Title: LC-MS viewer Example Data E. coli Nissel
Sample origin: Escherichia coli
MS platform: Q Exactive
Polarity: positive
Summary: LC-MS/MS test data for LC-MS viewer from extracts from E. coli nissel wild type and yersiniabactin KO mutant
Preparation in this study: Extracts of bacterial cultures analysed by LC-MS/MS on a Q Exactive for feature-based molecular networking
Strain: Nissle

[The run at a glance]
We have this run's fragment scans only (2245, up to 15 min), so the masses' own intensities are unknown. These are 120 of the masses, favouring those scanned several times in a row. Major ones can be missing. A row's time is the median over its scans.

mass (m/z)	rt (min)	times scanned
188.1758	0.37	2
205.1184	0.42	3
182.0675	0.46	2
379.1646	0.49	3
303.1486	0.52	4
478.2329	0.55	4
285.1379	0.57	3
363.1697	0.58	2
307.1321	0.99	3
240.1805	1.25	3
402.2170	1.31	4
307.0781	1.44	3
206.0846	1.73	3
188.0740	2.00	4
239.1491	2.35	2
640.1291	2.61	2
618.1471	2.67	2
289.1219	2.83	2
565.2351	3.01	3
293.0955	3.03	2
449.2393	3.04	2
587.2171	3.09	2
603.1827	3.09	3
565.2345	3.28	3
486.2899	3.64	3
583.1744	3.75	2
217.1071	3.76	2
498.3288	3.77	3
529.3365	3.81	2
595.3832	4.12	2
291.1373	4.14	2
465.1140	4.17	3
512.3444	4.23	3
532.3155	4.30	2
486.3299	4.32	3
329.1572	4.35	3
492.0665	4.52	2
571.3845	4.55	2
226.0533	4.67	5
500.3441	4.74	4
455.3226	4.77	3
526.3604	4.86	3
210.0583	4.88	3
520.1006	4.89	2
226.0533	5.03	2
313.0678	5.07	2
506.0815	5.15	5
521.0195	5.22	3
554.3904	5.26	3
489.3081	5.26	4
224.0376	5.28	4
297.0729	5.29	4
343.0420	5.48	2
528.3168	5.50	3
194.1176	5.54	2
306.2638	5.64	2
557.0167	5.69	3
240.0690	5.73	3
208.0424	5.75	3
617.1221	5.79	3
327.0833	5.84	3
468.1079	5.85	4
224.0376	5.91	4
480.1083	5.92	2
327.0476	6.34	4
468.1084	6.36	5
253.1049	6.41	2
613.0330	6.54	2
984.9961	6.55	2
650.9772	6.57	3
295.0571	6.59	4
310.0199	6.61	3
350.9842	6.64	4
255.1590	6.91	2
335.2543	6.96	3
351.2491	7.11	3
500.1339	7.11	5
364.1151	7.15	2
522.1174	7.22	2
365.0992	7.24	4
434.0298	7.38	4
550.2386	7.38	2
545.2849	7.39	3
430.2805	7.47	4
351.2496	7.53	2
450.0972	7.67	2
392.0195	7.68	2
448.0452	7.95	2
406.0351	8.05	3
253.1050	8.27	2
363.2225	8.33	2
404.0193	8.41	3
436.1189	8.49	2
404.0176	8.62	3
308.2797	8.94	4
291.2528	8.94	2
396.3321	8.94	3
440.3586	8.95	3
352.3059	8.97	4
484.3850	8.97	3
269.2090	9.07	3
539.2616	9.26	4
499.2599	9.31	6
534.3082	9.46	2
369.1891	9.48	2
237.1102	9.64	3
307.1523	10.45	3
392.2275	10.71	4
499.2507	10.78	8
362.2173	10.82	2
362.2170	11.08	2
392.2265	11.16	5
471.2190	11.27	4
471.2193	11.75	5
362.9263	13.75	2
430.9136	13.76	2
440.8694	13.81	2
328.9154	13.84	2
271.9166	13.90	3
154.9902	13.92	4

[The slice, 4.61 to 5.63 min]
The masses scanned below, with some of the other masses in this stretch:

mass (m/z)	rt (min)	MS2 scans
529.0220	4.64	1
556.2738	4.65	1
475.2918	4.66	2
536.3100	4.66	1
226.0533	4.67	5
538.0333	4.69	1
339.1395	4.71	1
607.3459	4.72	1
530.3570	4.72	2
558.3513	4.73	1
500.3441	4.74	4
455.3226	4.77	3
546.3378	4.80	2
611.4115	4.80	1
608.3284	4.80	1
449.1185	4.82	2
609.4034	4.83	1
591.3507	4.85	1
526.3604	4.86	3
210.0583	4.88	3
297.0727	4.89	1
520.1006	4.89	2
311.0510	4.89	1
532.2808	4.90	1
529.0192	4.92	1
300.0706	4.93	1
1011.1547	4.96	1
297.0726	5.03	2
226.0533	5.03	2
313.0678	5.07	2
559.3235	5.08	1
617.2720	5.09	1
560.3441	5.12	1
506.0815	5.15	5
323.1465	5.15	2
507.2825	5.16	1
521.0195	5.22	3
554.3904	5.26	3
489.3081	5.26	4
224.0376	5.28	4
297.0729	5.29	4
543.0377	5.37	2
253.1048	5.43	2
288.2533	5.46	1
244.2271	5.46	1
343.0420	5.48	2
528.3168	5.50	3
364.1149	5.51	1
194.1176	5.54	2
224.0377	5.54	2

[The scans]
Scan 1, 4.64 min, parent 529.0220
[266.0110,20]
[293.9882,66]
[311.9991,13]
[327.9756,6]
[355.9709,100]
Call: Tentative formulas, best first: C19H17N2O12S2+, score 0.18.

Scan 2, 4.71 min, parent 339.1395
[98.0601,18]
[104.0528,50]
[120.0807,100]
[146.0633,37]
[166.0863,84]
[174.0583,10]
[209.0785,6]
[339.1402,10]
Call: [M+H]+ of C16H22N2O4S; probably N-acetyl-methionyl-phenylalanine, CSCCC(NC(C)=O)C(=O)NC(Cc1ccccc1)C(=O)O or a near isomer. Likely class: Carboxylic acids and derivatives.
Peaks:
m/z 339.1402 C16H23N2O4S+ (precursor)
m/z 174.0583 C7H12NO2S+
m/z 166.0863 C9H12NO2+
m/z 146.0633 C6H12NOS+
m/z 120.0807 C8H10N+
m/z 104.0528 C4H10NS+
m/z 98.0601 C5H8NO+

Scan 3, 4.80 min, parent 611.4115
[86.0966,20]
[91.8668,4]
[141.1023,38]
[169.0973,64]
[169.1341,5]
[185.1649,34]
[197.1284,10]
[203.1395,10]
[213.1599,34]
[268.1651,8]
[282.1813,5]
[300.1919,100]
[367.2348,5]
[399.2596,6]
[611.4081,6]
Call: C30H55N6O7+; most likely C30H54N6O7 as [M+H]+. No structure assigned. This scan alone may not settle the call.
Peaks:
m/z 611.4081 C30H55N6O7+ (precursor)
m/z 399.2596 C19H35N4O5+
m/z 367.2348 C18H31N4O4+
m/z 300.1919 C14H26N3O4+
m/z 282.1813 C14H24N3O3+
m/z 268.1651 C13H22N3O3+
m/z 213.1599 C11H21N2O2+
m/z 203.1395 C9H19N2O3+
m/z 197.1284 C10H17N2O2+
m/z 185.1649 C10H21N2O+
m/z 169.1341 C9H17N2O+
m/z 169.0973 C8H13N2O2+
m/z 141.1023 C7H13N2O+
m/z 86.0966 C5H12N+

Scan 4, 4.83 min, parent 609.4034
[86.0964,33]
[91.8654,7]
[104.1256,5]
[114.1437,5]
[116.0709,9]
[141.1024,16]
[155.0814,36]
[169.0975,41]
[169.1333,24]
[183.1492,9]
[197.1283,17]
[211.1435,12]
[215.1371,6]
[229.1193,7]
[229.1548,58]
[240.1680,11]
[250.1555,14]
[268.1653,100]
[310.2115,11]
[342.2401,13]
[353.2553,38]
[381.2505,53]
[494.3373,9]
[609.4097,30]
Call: Low-mass fragments fit 169.1333 C9H17N2O+, 169.0975 C8H13N2O2+, 155.0814 C7H11N2O2+, 141.1024 C7H13N2O+, 116.0709 C5H10NO2+, 86.0964 C5H12N+. Possible markers: 86.0964 (leucine or isoleucine immonium).

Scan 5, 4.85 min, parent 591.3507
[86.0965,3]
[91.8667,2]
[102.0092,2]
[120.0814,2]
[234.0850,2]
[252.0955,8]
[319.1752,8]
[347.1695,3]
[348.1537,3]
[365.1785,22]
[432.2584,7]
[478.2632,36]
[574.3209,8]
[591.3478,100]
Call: C27H48N6NaO7+; most likely C27H48N6O7 as [M+Na]+. No structure assigned. This ion alone may not settle the call.
Peaks:
m/z 591.3478 C27H48N6NaO7+ (precursor)
m/z 574.3209 C27H45N5NaO7+ loss of NH3
m/z 478.2632 C21H37N5NaO6+
m/z 432.2584 C20H35N5NaO4+
m/z 348.1537 C15H23N3NaO5+
m/z 347.1695 C15H24N4NaO4+
m/z 252.0955 C9H15N3NaO4+
m/z 234.0850 C9H13N3NaO3+
m/z 120.0814 C8H10N+
m/z 86.0965 C5H12N+

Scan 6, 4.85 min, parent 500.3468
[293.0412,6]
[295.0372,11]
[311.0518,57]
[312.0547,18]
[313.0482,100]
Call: Composition C24H46N5O6+; not identified further. This scan alone may not settle the call. Some main peaks are unassigned, so the spectrum may be mixed.

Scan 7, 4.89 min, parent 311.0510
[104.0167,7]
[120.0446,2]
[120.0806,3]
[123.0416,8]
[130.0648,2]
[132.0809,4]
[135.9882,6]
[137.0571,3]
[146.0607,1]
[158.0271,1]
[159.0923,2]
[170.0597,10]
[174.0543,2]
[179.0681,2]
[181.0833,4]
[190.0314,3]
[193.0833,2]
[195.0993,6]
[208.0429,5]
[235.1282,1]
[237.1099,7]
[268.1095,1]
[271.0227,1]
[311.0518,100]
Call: Unassigned.

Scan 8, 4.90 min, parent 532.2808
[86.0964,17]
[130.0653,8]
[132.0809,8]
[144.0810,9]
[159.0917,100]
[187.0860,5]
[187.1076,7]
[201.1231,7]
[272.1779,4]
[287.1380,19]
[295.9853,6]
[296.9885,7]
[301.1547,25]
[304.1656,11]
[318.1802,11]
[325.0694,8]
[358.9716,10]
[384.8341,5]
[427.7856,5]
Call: Tentative formulas, best first: C31H38N3O5+, score 0.19. Low-mass fragments fit 159.0917 C10H11N2+, 144.0810 C10H10N+, 132.0809 C9H10N+, 130.0653 C9H8N+, 86.0964 C5H12N+. Possible markers: 159.0917 (tryptophan immonium), 86.0964 (leucine or isoleucine immonium).

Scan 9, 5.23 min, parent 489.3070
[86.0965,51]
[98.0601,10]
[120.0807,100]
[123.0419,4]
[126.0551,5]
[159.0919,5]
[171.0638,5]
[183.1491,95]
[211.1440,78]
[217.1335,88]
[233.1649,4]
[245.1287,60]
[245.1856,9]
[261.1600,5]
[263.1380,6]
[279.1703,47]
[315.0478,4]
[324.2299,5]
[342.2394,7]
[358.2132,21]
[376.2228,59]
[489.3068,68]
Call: C26H41N4O5+; most likely C26H40N4O5 as [M+H]+. No structure assigned. Likely class: Polypeptides.
Peaks:
m/z 489.3068 C26H41N4O5+ (precursor)
m/z 376.2228 C20H30N3O4+
m/z 358.2132 C20H28N3O3+
m/z 342.2394 C17H32N3O4+
m/z 279.1703 C15H23N2O3+
m/z 261.1600 C15H21N2O2+
m/z 245.1856 C12H25N2O3+
m/z 245.1287 C14H17N2O2+
m/z 233.1649 C14H21N2O+
m/z 217.1335 C13H17N2O+
m/z 211.1440 C11H19N2O2+
m/z 183.1491 C10H19N2O+
m/z 159.0919 C10H11N2+
m/z 126.0551 C6H8NO2+
m/z 120.0807 C8H10N+
m/z 98.0601 C5H8NO+
m/z 86.0965 C5H12N+

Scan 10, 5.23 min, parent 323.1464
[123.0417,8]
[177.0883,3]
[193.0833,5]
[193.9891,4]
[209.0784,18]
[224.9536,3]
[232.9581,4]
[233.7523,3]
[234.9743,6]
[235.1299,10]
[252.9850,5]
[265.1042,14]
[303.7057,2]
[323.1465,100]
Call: C15H24NaO6+; most likely C15H24O6 as [M+Na]+. No structure assigned.
Possible structures for C15H24O6 [M+Na]+ (probability):
C=CCOC1C(C2COC(C)(C)O2)OC2OC(C)(C)OC21: 6%
C=CCC1(O)C(C2COC(C)(C)O2)OC2OC(C)(C)OC21: 6%
C=CC1(O)C2OC(C)(C)OC2OC1(C)C1COC(C)(C)O1: 3%
something else: 85%
Peaks:
m/z 323.1465 C15H24NaO6+ (precursor)
m/z 265.1042 C12H18NaO5+ loss of C3H6O
m/z 235.1299 C12H20NaO3+ loss of C3H4O3
m/z 209.0784 C9H14NaO4+
m/z 193.0833 C9H14NaO3+
m/z 177.0883 C9H14NaO2+
m/z 123.0417 C5H8NaO2+

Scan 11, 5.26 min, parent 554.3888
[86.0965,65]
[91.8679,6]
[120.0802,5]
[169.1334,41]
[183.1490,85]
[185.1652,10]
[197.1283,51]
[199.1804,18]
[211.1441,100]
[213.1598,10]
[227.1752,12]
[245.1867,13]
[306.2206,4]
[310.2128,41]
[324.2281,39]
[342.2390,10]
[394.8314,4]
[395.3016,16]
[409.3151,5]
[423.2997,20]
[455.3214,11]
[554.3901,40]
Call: C28H52N5O6+; most likely C28H51N5O6 as [M+H]+. No structure assigned. Likely class: Polypeptides.
Peaks:
m/z 554.3901 C28H52N5O6+ (precursor)
m/z 455.3214 C23H43N4O5+ loss of C5H9NO
m/z 423.2997 C27H39N2O2+
m/z 395.3016 C21H39N4O3+
m/z 342.2390 C17H32N3O4+
m/z 324.2281 C17H30N3O3+
m/z 310.2128 C16H28N3O3+
m/z 245.1867 C12H25N2O3+
m/z 227.1752 C12H23N2O2+
m/z 213.1598 C11H21N2O2+
m/z 211.1441 C11H19N2O2+
m/z 199.1804 C11H23N2O+
m/z 197.1283 C10H17N2O2+
m/z 185.1652 C10H21N2O+
m/z 183.1490 C10H19N2O+
m/z 169.1334 C9H17N2O+
m/z 120.0802 C8H10N+
m/z 86.0965 C5H12N+

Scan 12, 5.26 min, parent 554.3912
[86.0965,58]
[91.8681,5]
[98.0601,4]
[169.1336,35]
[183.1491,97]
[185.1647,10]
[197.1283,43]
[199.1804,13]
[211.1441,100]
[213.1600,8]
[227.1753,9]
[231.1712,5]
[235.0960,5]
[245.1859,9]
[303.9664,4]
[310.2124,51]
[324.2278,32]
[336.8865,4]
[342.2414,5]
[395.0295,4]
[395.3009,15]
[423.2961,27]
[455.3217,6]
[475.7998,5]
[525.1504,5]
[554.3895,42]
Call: C28H52N5O6+; most likely C28H51N5O6 as [M+H]+. No structure assigned. Likely class: Polypeptides.
Peaks:
m/z 554.3895 C28H52N5O6+ (precursor)
m/z 455.3217 C23H43N4O5+ loss of C5H9NO
m/z 423.2961 C22H39N4O4+
m/z 395.3009 C21H39N4O3+
m/z 324.2278 C17H30N3O3+
m/z 310.2124 C16H28N3O3+
m/z 245.1859 C12H25N2O3+
m/z 235.0960 C13H15O4+
m/z 231.1712 C11H23N2O3+
m/z 227.1753 C12H23N2O2+
m/z 213.1600 C11H21N2O2+
m/z 211.1441 C11H19N2O2+
m/z 199.1804 C11H23N2O+
m/z 197.1283 C10H17N2O2+
m/z 185.1647 C10H21N2O+
m/z 183.1491 C10H19N2O+
m/z 169.1336 C9H17N2O+
m/z 98.0601 C5H8NO+
m/z 86.0965 C5H12N+

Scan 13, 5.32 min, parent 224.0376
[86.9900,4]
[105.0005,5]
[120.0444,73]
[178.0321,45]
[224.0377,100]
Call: [M+H]+ of C10H9NO3S: Dihydroaeruginoic acid, O=C(O)C1CSC(c2ccccc2O)=N1. Likely class: Carboxylic acids and derivatives.
Possible structures for C10H9NO3S [M+H]+ (probability):
Dihydroaeruginoic acid, O=C(O)C1CSC(c2ccccc2O)=N1: 93%
something else: 7%
Peaks:
m/z 224.0377 C10H10NO3S+ (precursor)
m/z 178.0321 C9H8NOS+ loss of CH2O2
m/z 120.0444 C7H6NO+
m/z 105.0005 C3H5O2S+
m/z 86.9900 C3H3OS+

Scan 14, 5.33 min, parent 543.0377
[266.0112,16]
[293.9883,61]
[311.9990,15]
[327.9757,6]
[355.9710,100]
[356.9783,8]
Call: Likely inorganic or metal-containing ion.

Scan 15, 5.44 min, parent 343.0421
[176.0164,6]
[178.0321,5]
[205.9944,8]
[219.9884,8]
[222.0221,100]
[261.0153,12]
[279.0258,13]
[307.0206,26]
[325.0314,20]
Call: C13H15N2O5S2+; most likely C13H14N2O5S2 as [M+H]+. No structure assigned. Likely class: Carboxylic acids and derivatives.
Peaks:
m/z 325.0314 C13H13N2O4S2+ loss of H2O
m/z 307.0206 C13H11N2O3S2+ loss of 2 H2O
m/z 279.0258 C12H11N2O2S2+ loss of CH2O2 + H2O
m/z 261.0153 C12H9N2OS2+
m/z 222.0221 C10H8NO3S+
m/z 219.9884 C10H6NOS2+
m/z 205.9944 C6H8NO3S2+
m/z 178.0321 C9H8NOS+
m/z 176.0164 C9H6NOS+

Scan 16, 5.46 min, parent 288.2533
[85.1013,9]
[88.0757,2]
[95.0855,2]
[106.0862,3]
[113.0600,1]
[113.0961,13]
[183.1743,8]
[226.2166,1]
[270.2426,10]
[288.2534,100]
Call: Composition C16H34NO3+; not identified further.
Peaks:
m/z 288.2534 C16H34NO3+ (precursor)
m/z 270.2426 C16H32NO2+ loss of H2O
m/z 226.2166 C14H28NO+ loss of C2H6O2
m/z 183.1743 C12H23O+
m/z 113.0961 C7H13O+
m/z 113.0600 C6H9O2+
m/z 106.0862 C4H12NO2+
m/z 95.0855 C7H11+
m/z 88.0757 C4H10NO+
m/z 85.1013 C6H13+

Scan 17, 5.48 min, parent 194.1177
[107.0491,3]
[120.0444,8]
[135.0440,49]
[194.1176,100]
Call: Tentatively (4-carboxyphenyl)methyl-trimethylazanium, C[N+](C)(C)Cc1ccc(C(=O)O)cc1 (C11H16NO2, [M]+).
Possible structures for C11H16NO2 [M]+ (probability):
(4-carboxyphenyl)methyl-trimethylazanium, C[N+](C)(C)Cc1ccc(C(=O)O)cc1: 54%
(3-carboxyphenyl)methyl-trimethylazanium, C[N+](C)(C)Cc1cccc(C(=O)O)c1: 6%
something else: 40%
Peaks:
m/z 194.1176 C11H16NO2+ (precursor)
m/z 135.0440 C8H7O2+ loss of C3H9N
m/z 120.0444 C7H6NO+ loss of C4H10O
m/z 107.0491 C7H7O+ loss of C4H9NO

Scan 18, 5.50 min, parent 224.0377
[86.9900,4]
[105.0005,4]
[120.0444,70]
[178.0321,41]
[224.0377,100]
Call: [M+H]+ of C10H9NO3S: Dihydroaeruginoic acid, O=C(O)C1CSC(c2ccccc2O)=N1. Likely class: Carboxylic acids and derivatives.
Possible structures for C10H9NO3S [M+H]+ (probability):
Dihydroaeruginoic acid, O=C(O)C1CSC(c2ccccc2O)=N1: 93%
something else: 7%
Peaks:
m/z 224.0377 C10H10NO3S+ (precursor)
m/z 178.0321 C9H8NOS+ loss of CH2O2
m/z 120.0444 C7H6NO+
m/z 105.0005 C3H5O2S+
m/z 86.9900 C3H3OS+

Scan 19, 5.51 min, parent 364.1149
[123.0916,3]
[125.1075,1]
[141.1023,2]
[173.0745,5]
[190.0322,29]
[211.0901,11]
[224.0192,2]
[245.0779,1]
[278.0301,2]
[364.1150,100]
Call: C17H22N3O2S2+; most likely C17H21N3O2S2 as [M+H]+. No structure assigned.
Peaks:
m/z 364.1150 C17H22N3O2S2+ (precursor)
m/z 278.0301 C13H12NO2S2+ loss of C4H10N2
m/z 245.0779 C10H17N2OS2+
m/z 224.0192 C10H10NOS2+
m/z 211.0901 C10H15N2OS+
m/z 190.0322 C10H8NOS+
m/z 173.0745 C7H13N2OS+
m/z 141.1023 C7H13N2O+
m/z 125.1075 C7H13N2+
m/z 123.0916 C7H11N2+

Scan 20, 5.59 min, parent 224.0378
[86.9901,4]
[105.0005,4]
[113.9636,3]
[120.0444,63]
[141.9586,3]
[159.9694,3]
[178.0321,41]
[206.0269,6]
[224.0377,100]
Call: Dihydroaeruginoic acid, C10H9NO3S, [M+H]+, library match (level 2). SMILES O=C(O)C1CSC(c2ccccc2O)=N1 No standard was run, so an isomer is possible. Compound class: Organic acids and derivatives > Carboxylic acids and derivatives.
Peaks:
m/z 224.0377 C10H10NO3S+ (precursor)
m/z 178.0321 C9H8NOS+ loss of CH2O2
m/z 120.0444 C7H6NO+
m/z 105.0005 C3H5O2S+
m/z 86.9901 C3H3OS+

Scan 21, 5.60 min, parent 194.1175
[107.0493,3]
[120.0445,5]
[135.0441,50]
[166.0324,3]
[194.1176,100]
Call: Composition C11H16NO2+; not identified further.
Peaks:
m/z 194.1176 C11H16NO2+ (precursor)
m/z 135.0441 C8H7O2+ loss of C3H9N
m/z 120.0445 C7H6NO+ loss of C4H10O
m/z 107.0493 C7H7O+ loss of C4H9NO

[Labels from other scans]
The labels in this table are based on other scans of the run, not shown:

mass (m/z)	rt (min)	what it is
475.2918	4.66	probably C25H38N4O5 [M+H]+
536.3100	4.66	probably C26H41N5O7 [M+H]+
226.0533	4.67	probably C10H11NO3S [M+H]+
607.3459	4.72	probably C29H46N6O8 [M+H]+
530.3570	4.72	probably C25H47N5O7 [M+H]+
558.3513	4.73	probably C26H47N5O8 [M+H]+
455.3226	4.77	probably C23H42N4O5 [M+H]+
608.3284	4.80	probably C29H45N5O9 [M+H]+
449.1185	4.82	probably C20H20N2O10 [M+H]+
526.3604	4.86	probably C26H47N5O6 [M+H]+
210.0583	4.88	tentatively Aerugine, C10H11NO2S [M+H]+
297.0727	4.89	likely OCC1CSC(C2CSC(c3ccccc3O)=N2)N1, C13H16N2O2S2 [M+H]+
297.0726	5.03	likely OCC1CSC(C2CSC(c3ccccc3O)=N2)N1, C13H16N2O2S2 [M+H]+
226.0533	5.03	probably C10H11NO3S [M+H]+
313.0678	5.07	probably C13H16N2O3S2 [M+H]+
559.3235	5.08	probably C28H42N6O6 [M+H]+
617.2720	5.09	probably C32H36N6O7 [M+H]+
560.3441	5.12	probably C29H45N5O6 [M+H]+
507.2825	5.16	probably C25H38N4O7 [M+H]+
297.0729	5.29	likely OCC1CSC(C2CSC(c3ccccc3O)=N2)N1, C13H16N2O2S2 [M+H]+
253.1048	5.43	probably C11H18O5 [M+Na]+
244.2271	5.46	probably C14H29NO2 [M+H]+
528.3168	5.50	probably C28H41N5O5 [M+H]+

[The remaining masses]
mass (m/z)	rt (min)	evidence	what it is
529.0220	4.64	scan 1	unknown
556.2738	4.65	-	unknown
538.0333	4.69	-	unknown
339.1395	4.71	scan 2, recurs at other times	likely N-acetyl-methionyl-phenylalanine or an isomer, C16H22N2O4S [M+H]+ (perhaps background, or a peak's tail)
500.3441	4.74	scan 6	probably C24H46N5O6+ (the spectrum may be mixed)
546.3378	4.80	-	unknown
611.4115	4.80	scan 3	probably C30H54N6O7 [M+H]+
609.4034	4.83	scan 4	unknown
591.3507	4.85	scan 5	probably C27H48N6O7 [M+Na]+
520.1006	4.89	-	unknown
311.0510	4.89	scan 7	unknown
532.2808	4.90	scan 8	unknown
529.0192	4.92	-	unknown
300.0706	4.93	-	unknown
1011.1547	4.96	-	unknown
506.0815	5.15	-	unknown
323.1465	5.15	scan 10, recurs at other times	probably C15H24O6 [M+Na]+ (perhaps background, or a peak's tail)
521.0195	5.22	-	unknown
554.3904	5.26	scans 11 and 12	probably C28H51N5O6 [M+H]+
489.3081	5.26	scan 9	probably C26H40N4O5 [M+H]+
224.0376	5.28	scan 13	Dihydroaeruginoic acid, C10H9NO3S [M+H]+
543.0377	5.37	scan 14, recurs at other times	probably an inorganic or metal-containing ion (perhaps background, or a peak's tail)
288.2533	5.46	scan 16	C16H34NO3+
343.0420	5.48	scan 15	probably C13H14N2O5S2 [M+H]+
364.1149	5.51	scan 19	probably C17H21N3O2S2 [M+H]+
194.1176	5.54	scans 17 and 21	tentatively (4-carboxyphenyl)methyl-trimethylazanium, C11H16NO2 [M]+, usually a lab contaminant
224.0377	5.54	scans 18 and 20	Dihydroaeruginoic acid, C10H9NO3S [M+H]+